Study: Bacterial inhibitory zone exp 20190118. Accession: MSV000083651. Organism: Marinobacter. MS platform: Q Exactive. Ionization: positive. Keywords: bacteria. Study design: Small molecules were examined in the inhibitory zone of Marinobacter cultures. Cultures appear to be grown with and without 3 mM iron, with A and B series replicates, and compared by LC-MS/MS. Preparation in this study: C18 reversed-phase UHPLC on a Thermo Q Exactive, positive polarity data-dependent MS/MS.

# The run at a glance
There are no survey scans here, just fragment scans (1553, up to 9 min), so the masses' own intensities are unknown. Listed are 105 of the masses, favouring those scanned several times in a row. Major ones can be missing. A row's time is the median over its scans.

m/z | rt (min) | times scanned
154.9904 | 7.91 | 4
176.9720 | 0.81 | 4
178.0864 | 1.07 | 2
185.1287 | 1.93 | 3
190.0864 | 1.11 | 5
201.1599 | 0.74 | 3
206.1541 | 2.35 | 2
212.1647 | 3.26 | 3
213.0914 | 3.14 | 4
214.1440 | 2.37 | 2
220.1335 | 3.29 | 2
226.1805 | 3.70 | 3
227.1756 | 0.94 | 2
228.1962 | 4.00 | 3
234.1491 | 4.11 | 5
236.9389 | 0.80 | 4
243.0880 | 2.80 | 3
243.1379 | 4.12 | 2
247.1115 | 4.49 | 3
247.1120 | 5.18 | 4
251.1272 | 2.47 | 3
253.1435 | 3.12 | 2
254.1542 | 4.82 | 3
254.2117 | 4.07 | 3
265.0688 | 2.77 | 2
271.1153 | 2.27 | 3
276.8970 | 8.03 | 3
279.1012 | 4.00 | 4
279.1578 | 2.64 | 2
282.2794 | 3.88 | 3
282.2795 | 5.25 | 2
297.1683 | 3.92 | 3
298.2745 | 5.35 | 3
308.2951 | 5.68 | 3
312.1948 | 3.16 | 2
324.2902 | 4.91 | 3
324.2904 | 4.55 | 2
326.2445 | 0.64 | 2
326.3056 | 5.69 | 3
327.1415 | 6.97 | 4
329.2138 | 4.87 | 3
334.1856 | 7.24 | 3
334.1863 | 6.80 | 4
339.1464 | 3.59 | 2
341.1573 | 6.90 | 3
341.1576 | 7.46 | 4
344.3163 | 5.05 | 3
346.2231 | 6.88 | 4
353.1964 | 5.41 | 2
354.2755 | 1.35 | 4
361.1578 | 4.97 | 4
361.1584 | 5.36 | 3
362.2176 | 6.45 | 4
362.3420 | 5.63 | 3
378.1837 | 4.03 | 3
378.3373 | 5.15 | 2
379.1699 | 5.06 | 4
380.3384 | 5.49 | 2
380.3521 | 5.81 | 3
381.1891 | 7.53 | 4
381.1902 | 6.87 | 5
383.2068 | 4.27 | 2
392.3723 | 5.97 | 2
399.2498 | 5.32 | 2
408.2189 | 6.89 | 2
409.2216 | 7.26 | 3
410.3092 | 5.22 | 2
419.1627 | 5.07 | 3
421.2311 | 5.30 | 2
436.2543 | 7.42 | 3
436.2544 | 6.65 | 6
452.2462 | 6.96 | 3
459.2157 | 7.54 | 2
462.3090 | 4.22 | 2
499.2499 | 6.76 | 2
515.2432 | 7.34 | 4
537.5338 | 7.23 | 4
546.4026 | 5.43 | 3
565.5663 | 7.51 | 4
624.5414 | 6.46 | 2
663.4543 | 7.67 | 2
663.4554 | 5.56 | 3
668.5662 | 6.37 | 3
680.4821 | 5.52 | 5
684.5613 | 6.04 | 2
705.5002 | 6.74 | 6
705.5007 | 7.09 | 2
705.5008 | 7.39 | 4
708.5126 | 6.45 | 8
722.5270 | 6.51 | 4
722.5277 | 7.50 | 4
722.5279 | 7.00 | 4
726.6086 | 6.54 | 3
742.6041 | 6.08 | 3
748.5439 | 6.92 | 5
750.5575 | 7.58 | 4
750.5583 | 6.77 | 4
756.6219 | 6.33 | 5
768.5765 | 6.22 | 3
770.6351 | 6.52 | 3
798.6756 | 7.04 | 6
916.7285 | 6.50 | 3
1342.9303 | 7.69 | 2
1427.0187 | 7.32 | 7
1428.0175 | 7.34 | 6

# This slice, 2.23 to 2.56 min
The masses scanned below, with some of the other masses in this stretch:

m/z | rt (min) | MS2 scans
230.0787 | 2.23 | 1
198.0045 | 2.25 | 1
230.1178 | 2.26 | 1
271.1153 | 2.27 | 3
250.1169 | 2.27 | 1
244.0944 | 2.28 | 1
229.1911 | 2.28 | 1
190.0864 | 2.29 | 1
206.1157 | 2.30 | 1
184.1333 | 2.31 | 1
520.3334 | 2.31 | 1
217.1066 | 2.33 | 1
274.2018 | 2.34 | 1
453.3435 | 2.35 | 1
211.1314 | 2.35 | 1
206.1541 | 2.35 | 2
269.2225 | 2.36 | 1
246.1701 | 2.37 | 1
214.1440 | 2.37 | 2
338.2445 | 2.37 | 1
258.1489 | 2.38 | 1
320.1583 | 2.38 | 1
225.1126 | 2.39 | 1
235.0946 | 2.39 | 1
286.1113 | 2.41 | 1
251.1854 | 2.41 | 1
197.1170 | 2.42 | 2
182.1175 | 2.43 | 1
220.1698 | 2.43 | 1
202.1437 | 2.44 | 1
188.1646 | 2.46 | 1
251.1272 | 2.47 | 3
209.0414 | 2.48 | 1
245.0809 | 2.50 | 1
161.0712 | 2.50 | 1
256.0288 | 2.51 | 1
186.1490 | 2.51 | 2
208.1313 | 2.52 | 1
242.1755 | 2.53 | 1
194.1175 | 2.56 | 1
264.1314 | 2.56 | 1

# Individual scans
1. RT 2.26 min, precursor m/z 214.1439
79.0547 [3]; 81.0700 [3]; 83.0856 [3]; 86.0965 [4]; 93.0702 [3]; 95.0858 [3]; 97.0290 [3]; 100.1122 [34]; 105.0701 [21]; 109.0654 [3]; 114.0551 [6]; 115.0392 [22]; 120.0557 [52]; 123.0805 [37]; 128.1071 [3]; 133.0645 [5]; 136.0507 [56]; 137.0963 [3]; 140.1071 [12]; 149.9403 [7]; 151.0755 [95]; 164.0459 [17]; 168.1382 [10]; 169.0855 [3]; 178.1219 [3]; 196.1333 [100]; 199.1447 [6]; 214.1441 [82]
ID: Ion formula C11H20NO3+; adduct and structure open.
Peak formulas, by exact mass: 214.1441 C11H20NO3+ (precursor); 196.1333 C11H18NO2+ (loss of H2O); 168.1382 C10H18NO+ (loss of CH2O2); 151.0755 C9H11O2+; 140.1071 C8H14NO+ (loss of C3H6O2); 133.0645 C9H9O+; 123.0805 C8H11O+ (loss of C3H9NO2); 115.0392 C5H7O3+ (loss of C6H13N); 114.0551 C5H8NO2+; 105.0701 C8H9+; 100.1122 C6H14N+

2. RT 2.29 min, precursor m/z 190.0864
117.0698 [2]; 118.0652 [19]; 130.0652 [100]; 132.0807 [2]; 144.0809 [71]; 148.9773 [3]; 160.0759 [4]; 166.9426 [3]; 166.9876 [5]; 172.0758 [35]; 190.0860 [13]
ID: Level 3: related to the [M+H]+ ion of Indolelactic acid, O=C(O)C(O)Cc1c[nH]c2ccccc12, with -O (-15.9949 Da). 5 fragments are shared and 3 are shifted. Formula C11H11NO2, [M+H]+. The link is tentative.
Peak formulas, by exact mass: 190.0860 C11H12NO2+ (precursor); 172.0758 C11H10NO+ (loss of H2O); 160.0759 C10H10NO+ (loss of CH2O); 144.0809 C10H10N+ (loss of CH2O2); 132.0807 C9H10N+ (loss of C2H2O2); 130.0652 C9H8N+ (loss of C2H4O2); 118.0652 C8H8N+ (loss of C3H4O2); 117.0698 C9H9+ (loss of C2H3NO2)

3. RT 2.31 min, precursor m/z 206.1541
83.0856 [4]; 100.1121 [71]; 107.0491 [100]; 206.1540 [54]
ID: Ion C13H20NO+, likely [M+H]+ of C13H19NO; structure open. Likely class: Phenols.
Structure candidates for C13H19NO [M+H]+, most likely first: 46% 2-[(cyclohexylamino)methyl]phenol, Oc1ccccc1CNC1CCCCC1; 54% other
Peak formulas, by exact mass: 206.1540 C13H20NO+ (precursor); 107.0491 C7H7O+ (loss of C6H13N); 100.1121 C6H14N+

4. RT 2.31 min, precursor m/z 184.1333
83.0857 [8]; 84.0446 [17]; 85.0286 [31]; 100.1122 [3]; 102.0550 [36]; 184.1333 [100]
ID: Ion C10H18NO2+, likely [M+H]+ of C10H17NO2; structure open.
Structure candidates for C10H17NO2 [M+H]+, most likely first: 8% N-cyclohexyl-3-oxobutanamide, CC(=O)CC(=O)NC1CCCCC1; 6% 4-(cyclohexylamino)but-2-enoic acid, O=C(O)C=CCNC1CCCCC1; 86% other
Peak formulas, by exact mass: 184.1333 C10H18NO2+ (precursor); 102.0550 C4H8NO2+ (loss of C6H10); 100.1122 C6H14N+ (loss of C4H4O2); 85.0286 C4H5O2+ (loss of C6H13N); 84.0446 C4H6NO+; 83.0857 C6H11+

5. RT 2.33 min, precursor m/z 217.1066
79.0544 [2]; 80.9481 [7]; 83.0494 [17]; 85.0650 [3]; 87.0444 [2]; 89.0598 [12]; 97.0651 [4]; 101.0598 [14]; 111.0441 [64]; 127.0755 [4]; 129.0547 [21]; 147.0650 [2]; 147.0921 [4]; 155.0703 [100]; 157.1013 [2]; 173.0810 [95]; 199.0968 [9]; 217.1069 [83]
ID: Tentatively Lactone G (AA-DEG), O=C1CCCCC(=O)OCCOCCO1 (C10H16O5, [M+H]+).
Structure candidates for C10H16O5 [M+H]+, most likely first: 62% Lactone G (AA-DEG), O=C1CCCCC(=O)OCCOCCO1; 38% other
Peak formulas, by exact mass: 217.1069 C10H17O5+ (precursor); 199.0968 C10H15O4+ (loss of H2O); 173.0810 C8H13O4+ (loss of C2H4O); 155.0703 C8H11O3+ (loss of C2H6O2); 129.0547 C6H9O3+ (loss of C4H8O2); 127.0755 C7H11O2+ (loss of C3H6O3); 111.0441 C6H7O2+; 101.0598 C5H9O2+; 97.0651 C6H9O+; 89.0598 C4H9O2+; 83.0494 C5H7O+

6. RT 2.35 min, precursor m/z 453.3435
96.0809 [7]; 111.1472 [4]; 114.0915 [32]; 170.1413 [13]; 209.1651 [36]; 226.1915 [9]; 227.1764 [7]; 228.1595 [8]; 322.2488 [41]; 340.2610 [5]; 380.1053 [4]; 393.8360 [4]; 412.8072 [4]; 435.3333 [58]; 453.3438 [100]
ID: Ion formula C24H45N4O4+; adduct and structure open. Likely class: Lactams.
Peak formulas, by exact mass: 453.3438 C24H45N4O4+ (precursor); 435.3333 C24H43N4O3+ (loss of H2O); 322.2488 C18H32N3O2+; 228.1595 C12H22NO3+; 227.1764 C12H23N2O2+; 226.1915 C12H24N3O+; 209.1651 C12H21N2O+; 114.0915 C6H12NO+; 96.0809 C6H10N+

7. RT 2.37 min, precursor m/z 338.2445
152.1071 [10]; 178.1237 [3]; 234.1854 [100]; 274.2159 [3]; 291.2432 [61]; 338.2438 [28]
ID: Candidate ion formulas, none certain: C18H32N3O3+ 0.70; C16H37NO4P+ 0.09. Top candidate: [M+H]+ of C18H31N3O3. Under C18H32N3O3+: assigned ions: 234.1854 C15H24NO+, 152.1071 C9H14NO+.

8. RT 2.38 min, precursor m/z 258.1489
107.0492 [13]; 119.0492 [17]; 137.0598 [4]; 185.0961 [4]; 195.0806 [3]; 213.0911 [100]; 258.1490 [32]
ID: Ion formula C16H20NO2+; adduct and structure open. Likely class: Benzene and substituted derivatives.
Peak formulas, by exact mass: 258.1490 C16H20NO2+ (precursor); 213.0911 C14H13O2+ (loss of C2H7N); 137.0598 C8H9O2+; 119.0492 C8H7O+; 107.0492 C7H7O+

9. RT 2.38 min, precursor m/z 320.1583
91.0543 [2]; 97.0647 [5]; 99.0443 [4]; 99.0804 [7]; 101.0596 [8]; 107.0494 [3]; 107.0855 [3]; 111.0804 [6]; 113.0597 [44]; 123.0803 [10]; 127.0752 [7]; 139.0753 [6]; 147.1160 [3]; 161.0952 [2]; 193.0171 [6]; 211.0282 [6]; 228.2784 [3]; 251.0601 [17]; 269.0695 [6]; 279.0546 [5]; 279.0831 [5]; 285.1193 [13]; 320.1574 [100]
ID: Fragments with one fitting formula: 147.1160 C11H15+, 107.0855 C8H11+, 107.0494 C7H7O+, 99.0443 C5H7O2+, 91.0543 C7H7+.

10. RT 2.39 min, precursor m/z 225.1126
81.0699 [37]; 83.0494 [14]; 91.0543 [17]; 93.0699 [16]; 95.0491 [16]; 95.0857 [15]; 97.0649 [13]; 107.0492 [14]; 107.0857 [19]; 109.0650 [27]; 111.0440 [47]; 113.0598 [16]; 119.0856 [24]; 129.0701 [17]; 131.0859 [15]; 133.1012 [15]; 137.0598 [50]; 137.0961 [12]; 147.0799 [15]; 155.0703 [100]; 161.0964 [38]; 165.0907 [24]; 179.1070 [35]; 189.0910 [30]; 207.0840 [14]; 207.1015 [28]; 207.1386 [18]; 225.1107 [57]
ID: Ion C12H17O4+, likely [M+H]+ of C12H16O4; structure open.
Peak formulas, by exact mass: 225.1107 C12H17O4+ (precursor); 207.1015 C12H15O3+ (loss of H2O); 189.0910 C12H13O2+ (loss of 2 H2O); 179.1070 C11H15O2+ (loss of CH2O2); 165.0907 C10H13O2+ (loss of C2H4O2); 161.0964 C11H13O+ (loss of CH2O2 + H2O); 155.0703 C8H11O3+ (loss of C4H6O); 147.0799 C10H11O+ (loss of C2H6O3); 137.0961 C9H13O+ (loss of C3H4O3); 137.0598 C8H9O2+ (loss of C4H8O2); 133.1012 C10H13+ (loss of C2H4O4); 131.0859 C10H11+ (loss of C2H6O4); 129.0701 C10H9+; 119.0856 C9H11+; 113.0598 C6H9O2+; 111.0440 C6H7O2+; 109.0650 C7H9O+; 107.0857 C8H11+; 107.0492 C7H7O+; 97.0649 C6H9O+; 95.0857 C7H11+; 95.0491 C6H7O+; 93.0699 C7H9+; 91.0543 C7H7+; 83.0494 C5H7O+; 81.0699 C6H9+

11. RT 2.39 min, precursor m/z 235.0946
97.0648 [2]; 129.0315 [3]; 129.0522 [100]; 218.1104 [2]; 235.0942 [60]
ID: Formula only (level 4): ion C11H14F3O2+; adduct uncertain.
Peak formulas, by exact mass: 235.0942 C11H14F3O2+ (precursor); 129.0522 C4H8F3O+

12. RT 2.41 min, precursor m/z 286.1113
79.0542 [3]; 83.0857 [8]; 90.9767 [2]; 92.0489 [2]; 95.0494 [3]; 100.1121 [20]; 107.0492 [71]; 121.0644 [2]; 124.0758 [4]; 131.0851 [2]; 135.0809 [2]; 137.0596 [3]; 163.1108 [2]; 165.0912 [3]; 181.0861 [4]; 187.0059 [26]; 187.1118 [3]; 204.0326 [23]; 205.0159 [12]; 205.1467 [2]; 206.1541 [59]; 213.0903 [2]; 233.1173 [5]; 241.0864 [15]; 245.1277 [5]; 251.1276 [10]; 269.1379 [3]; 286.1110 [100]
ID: Ion C13H20NO4S+, likely [M+H]+ of C13H19NO4S; structure open. Likely class: Organic sulfuric acids and derivatives.
Structure candidates for C13H19NO4S [M+H]+, most likely first: 12% O=S(=O)(O)Oc1ccccc1CNC1CCCCC1 (in silico); 88% other
Peak formulas, by exact mass: 286.1110 C13H20NO4S+ (precursor); 206.1541 C13H20NO+ (loss of SO3); 204.0326 C7H10NO4S+ (loss of C6H10); 187.1118 C13H15O+; 187.0059 C7H7O4S+ (loss of C6H13N); 181.0861 C10H13O3+; 124.0758 C7H10NO+; 107.0492 C7H7O+; 100.1121 C6H14N+; 95.0494 C6H7O+; 83.0857 C6H11+; 79.0542 C6H7+

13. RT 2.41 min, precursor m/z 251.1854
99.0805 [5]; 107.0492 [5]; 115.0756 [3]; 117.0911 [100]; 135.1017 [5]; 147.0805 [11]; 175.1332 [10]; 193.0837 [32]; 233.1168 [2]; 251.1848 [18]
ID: Ion C12H27O5+, likely [M+H]+ of C12H26O5; structure open. Likely class: Organooxygen compounds.
Structure candidates for C12H26O5 [M+H]+, most likely first: 45% Tetrapropylene glycol, CC(O)COC(C)COC(C)COC(C)CO; 8% CC(O)COC(C)COCC(C)OCC(C)O; 7% CC(O)COCC(C)OC(C)COCC(C)O; 5% 1-[2-[2-(2-hydroxypropoxy)propoxy]propoxy]propan-2-ol, CC(O)COCC(C)OCC(C)OCC(C)O; 3% CC(CO)OC(C)COCC(C)OC(C)CO (in silico); 32% other
Peak formulas, by exact mass: 251.1848 C12H27O5+ (precursor); 175.1332 C9H19O3+ (loss of C3H8O2); 135.1017 C6H15O3+; 117.0911 C6H13O2+; 107.0492 C7H7O+; 99.0805 C6H11O+

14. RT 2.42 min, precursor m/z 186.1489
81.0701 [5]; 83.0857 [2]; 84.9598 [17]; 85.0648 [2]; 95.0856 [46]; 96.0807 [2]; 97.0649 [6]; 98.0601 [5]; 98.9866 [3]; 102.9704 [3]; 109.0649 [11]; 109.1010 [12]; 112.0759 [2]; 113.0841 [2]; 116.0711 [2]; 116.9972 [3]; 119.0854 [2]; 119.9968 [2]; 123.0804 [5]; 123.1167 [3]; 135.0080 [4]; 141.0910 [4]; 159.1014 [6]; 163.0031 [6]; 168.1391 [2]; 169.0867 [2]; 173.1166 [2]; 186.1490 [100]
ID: Ion formula C10H20NO2+; adduct and structure open.
Structure candidates, most likely first: 15% Atagabalin, CC1CC(CN)(CC(=O)O)CC1C as [M+H]+; 4% Geranic acid, CC(C)=CCCC(C)=CC(=O)O as [M+NH4]+; 81% other
Peak formulas, by exact mass: 186.1490 C10H20NO2+ (precursor); 168.1391 C10H18NO+ (loss of H2O); 141.0910 C8H13O2+ (loss of C2H7N); 123.1167 C9H15+ (loss of CH5NO2); 123.0804 C8H11O+; 116.0711 C5H10NO2+ (loss of C5H10); 109.1010 C8H13+ (loss of C2H7NO2); 109.0649 C7H9O+; 98.0601 C5H8NO+ (loss of C5H12O); 97.0649 C6H9O+ (loss of C4H11NO); 96.0807 C6H10N+ (loss of C4H10O2); 95.0856 C7H11+ (loss of C3H9NO2); 83.0857 C6H11+; 81.0701 C6H9+

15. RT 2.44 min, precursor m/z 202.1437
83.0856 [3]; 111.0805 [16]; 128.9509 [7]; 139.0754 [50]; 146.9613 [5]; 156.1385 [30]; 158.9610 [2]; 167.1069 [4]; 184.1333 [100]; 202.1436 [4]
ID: Ion C10H20NO3+, likely [M+H]+ of C10H19NO3; structure open. Likely class: Fatty Acyls.
Structure candidates for C10H19NO3 [M+H]+, most likely first: 19% 8-(dimethylamino)-8-oxooctanoic acid, CN(C)C(=O)CCCCCCC(=O)O (in silico); 81% other
Peak formulas, by exact mass: 202.1436 C10H20NO3+ (precursor); 184.1333 C10H18NO2+ (loss of H2O); 167.1069 C10H15O2+ (loss of H2O + NH3); 156.1385 C9H18NO+ (loss of CH2O2); 139.0754 C8H11O2+; 111.0805 C7H11O+ (loss of C3H9NO2)

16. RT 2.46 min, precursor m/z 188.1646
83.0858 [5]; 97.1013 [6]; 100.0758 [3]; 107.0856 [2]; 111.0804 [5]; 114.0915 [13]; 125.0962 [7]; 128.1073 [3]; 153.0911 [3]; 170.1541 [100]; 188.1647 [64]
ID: Ion C10H22NO2+, likely [M+H]+ of C10H21NO2; structure open.
Peak formulas, by exact mass: 188.1647 C10H22NO2+ (precursor); 170.1541 C10H20NO+ (loss of H2O); 125.0962 C8H13O+; 114.0915 C6H12NO+ (loss of C4H10O); 111.0804 C7H11O+; 97.1013 C7H13+ (loss of C3H9NO2); 83.0858 C6H11+

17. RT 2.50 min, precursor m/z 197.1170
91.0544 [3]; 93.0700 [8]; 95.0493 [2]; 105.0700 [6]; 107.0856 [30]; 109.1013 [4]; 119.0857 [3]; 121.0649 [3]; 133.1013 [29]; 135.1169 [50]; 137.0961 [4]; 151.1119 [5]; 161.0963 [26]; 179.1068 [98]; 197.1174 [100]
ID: [M+H]+ of Loliolide (C11H16O3); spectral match. CC1(C)CC(O)CC2(C)OC(=O)C=C12. Belongs to Organoheterocyclic compounds / Benzofurans.
Peak formulas, by exact mass: 197.1174 C11H17O3+ (precursor); 179.1068 C11H15O2+ (loss of H2O); 161.0963 C11H13O+ (loss of 2 H2O); 151.1119 C10H15O+ (loss of CH2O2); 137.0961 C9H13O+ (loss of C2H4O2); 135.1169 C10H15+ (loss of CH2O3); 133.1013 C10H13+ (loss of CH2O2 + H2O); 121.0649 C8H9O+ (loss of C3H8O2); 119.0857 C9H11+ (loss of C2H6O3); 109.1013 C8H13+ (loss of C3H4O3); 107.0856 C8H11+ (loss of C3H6O3); 105.0700 C8H9+ (loss of C3H8O3); 95.0493 C6H7O+; 93.0700 C7H9+; 91.0544 C7H7+

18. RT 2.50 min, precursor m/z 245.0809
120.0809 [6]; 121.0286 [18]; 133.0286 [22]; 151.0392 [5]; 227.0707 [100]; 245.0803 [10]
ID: Ion C14H13O4+, likely [M+H]+ of C14H12O4; structure open. Likely class: Benzene and substituted derivatives.
Peak formulas, by exact mass: 245.0803 C14H13O4+ (precursor); 227.0707 C14H11O3+ (loss of H2O); 151.0392 C8H7O3+ (loss of C6H6O); 133.0286 C8H5O2+; 121.0286 C7H5O2+

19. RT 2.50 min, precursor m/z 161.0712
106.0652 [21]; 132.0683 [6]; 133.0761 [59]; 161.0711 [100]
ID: Ion C9H9N2O+, likely [M+H]+ of C9H8N2O; structure open.
Structure candidates for C9H8N2O [M+H]+, most likely first: 20% N-(1H-indol-3-yl)formamide, O=CNc1c[nH]c2ccccc12; 4% 4-(1,3-oxazol-5-yl)aniline, Nc1ccc(-c2cnco2)cc1; 76% other
Peak formulas, by exact mass: 161.0711 C9H9N2O+ (precursor); 133.0761 C8H9N2+ (loss of CO); 132.0683 C8H8N2+•; 106.0652 C7H8N+ (loss of C2HNO)

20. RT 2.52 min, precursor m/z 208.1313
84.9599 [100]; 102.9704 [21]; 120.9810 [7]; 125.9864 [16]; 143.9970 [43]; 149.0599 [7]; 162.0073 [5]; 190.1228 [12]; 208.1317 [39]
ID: Best ion formula, uncertain: C10H19NNaO2+. This ion alone may not settle the call. Some main peaks are unassigned, so the spectrum may be mixed.

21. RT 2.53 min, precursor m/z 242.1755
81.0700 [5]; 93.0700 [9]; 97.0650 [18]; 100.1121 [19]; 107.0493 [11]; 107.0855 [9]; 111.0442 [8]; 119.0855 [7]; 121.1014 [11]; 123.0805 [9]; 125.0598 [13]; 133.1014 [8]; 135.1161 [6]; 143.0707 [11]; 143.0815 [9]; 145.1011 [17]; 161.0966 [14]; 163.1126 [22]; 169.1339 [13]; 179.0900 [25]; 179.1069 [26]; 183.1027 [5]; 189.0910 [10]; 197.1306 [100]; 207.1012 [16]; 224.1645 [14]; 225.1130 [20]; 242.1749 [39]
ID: Best ion formula, uncertain: C13H24NO3+.
Peak formulas, by exact mass: 242.1749 C13H24NO3+ (precursor); 224.1645 C13H22NO2+ (loss of H2O); 179.1069 C11H15O2+; 163.1126 C11H15O+; 161.0966 C11H13O+; 145.1011 C11H13+; 143.0707 C7H11O3+ (loss of C6H13N); 135.1161 C10H15+; 133.1014 C10H13+; 125.0598 C7H9O2+; 123.0805 C8H11O+; 121.1014 C9H13+; 119.0855 C9H11+; 111.0442 C6H7O2+; 107.0855 C8H11+; 107.0493 C7H7O+; 100.1121 C6H14N+; 97.0650 C6H9O+; 93.0700 C7H9+; 81.0700 C6H9+

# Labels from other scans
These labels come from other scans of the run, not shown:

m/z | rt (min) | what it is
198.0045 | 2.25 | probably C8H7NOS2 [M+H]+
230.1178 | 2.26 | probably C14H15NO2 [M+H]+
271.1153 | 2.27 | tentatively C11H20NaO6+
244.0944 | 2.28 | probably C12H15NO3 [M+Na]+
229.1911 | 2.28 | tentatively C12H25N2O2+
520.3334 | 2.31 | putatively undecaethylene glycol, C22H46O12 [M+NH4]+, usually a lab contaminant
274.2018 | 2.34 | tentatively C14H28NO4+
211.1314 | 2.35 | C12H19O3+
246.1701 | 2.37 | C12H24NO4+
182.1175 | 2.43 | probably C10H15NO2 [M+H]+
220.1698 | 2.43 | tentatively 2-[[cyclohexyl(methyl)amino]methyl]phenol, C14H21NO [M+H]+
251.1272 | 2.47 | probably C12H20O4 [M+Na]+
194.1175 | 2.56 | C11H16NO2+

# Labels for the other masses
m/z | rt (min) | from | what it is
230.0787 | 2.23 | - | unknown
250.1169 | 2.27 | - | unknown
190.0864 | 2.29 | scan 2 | probably C11H11NO2 [M+H]+
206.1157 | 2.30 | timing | probably [M+Na]+ of the molecule that gives 184.1333 (C10H17NO2)
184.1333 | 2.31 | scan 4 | probably C10H17NO2 [M+H]+
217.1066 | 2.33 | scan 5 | tentatively Lactone G (AA-DEG), C10H16O5 [M+H]+, usually a lab contaminant
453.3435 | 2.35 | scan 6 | C24H45N4O4+
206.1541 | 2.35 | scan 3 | probably C13H19NO [M+H]+
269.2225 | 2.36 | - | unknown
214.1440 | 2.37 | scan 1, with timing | probably [M+NH4]+ of the molecule that gives 197.1170 (putatively Loliolide)
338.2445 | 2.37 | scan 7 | unknown
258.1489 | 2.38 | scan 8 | C16H20NO2+
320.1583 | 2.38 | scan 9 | unknown
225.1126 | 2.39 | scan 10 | probably C12H16O4 [M+H]+
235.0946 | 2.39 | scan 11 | C11H14F3O2+
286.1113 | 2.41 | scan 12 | probably C13H19NO4S [M+H]+
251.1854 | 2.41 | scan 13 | probably C12H26O5 [M+H]+
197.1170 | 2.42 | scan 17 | putatively Loliolide, C11H16O3 [M+H]+
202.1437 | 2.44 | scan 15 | probably C10H19NO3 [M+H]+
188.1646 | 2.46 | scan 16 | probably C10H21NO2 [M+H]+
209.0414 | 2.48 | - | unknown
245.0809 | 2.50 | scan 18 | probably C14H12O4 [M+H]+
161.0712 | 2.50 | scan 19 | probably C9H8N2O [M+H]+
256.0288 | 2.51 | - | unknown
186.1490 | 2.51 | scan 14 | C10H20NO2+
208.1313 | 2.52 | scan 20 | tentatively C10H19NNaO2+ (the spectrum may be mixed)
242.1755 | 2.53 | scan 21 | tentatively C13H24NO3+
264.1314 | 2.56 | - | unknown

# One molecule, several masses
- At 2.31 min, 2 masses probably come from one molecule, C10H17NO2: 184.1333 [M+H]+ and 206.1157 [M+Na]+.
- At 2.42 min, 2 masses probably come from one molecule, putatively Loliolide (C11H16O3): 197.1170 [M+H]+ and 214.1440 [M+NH4]+.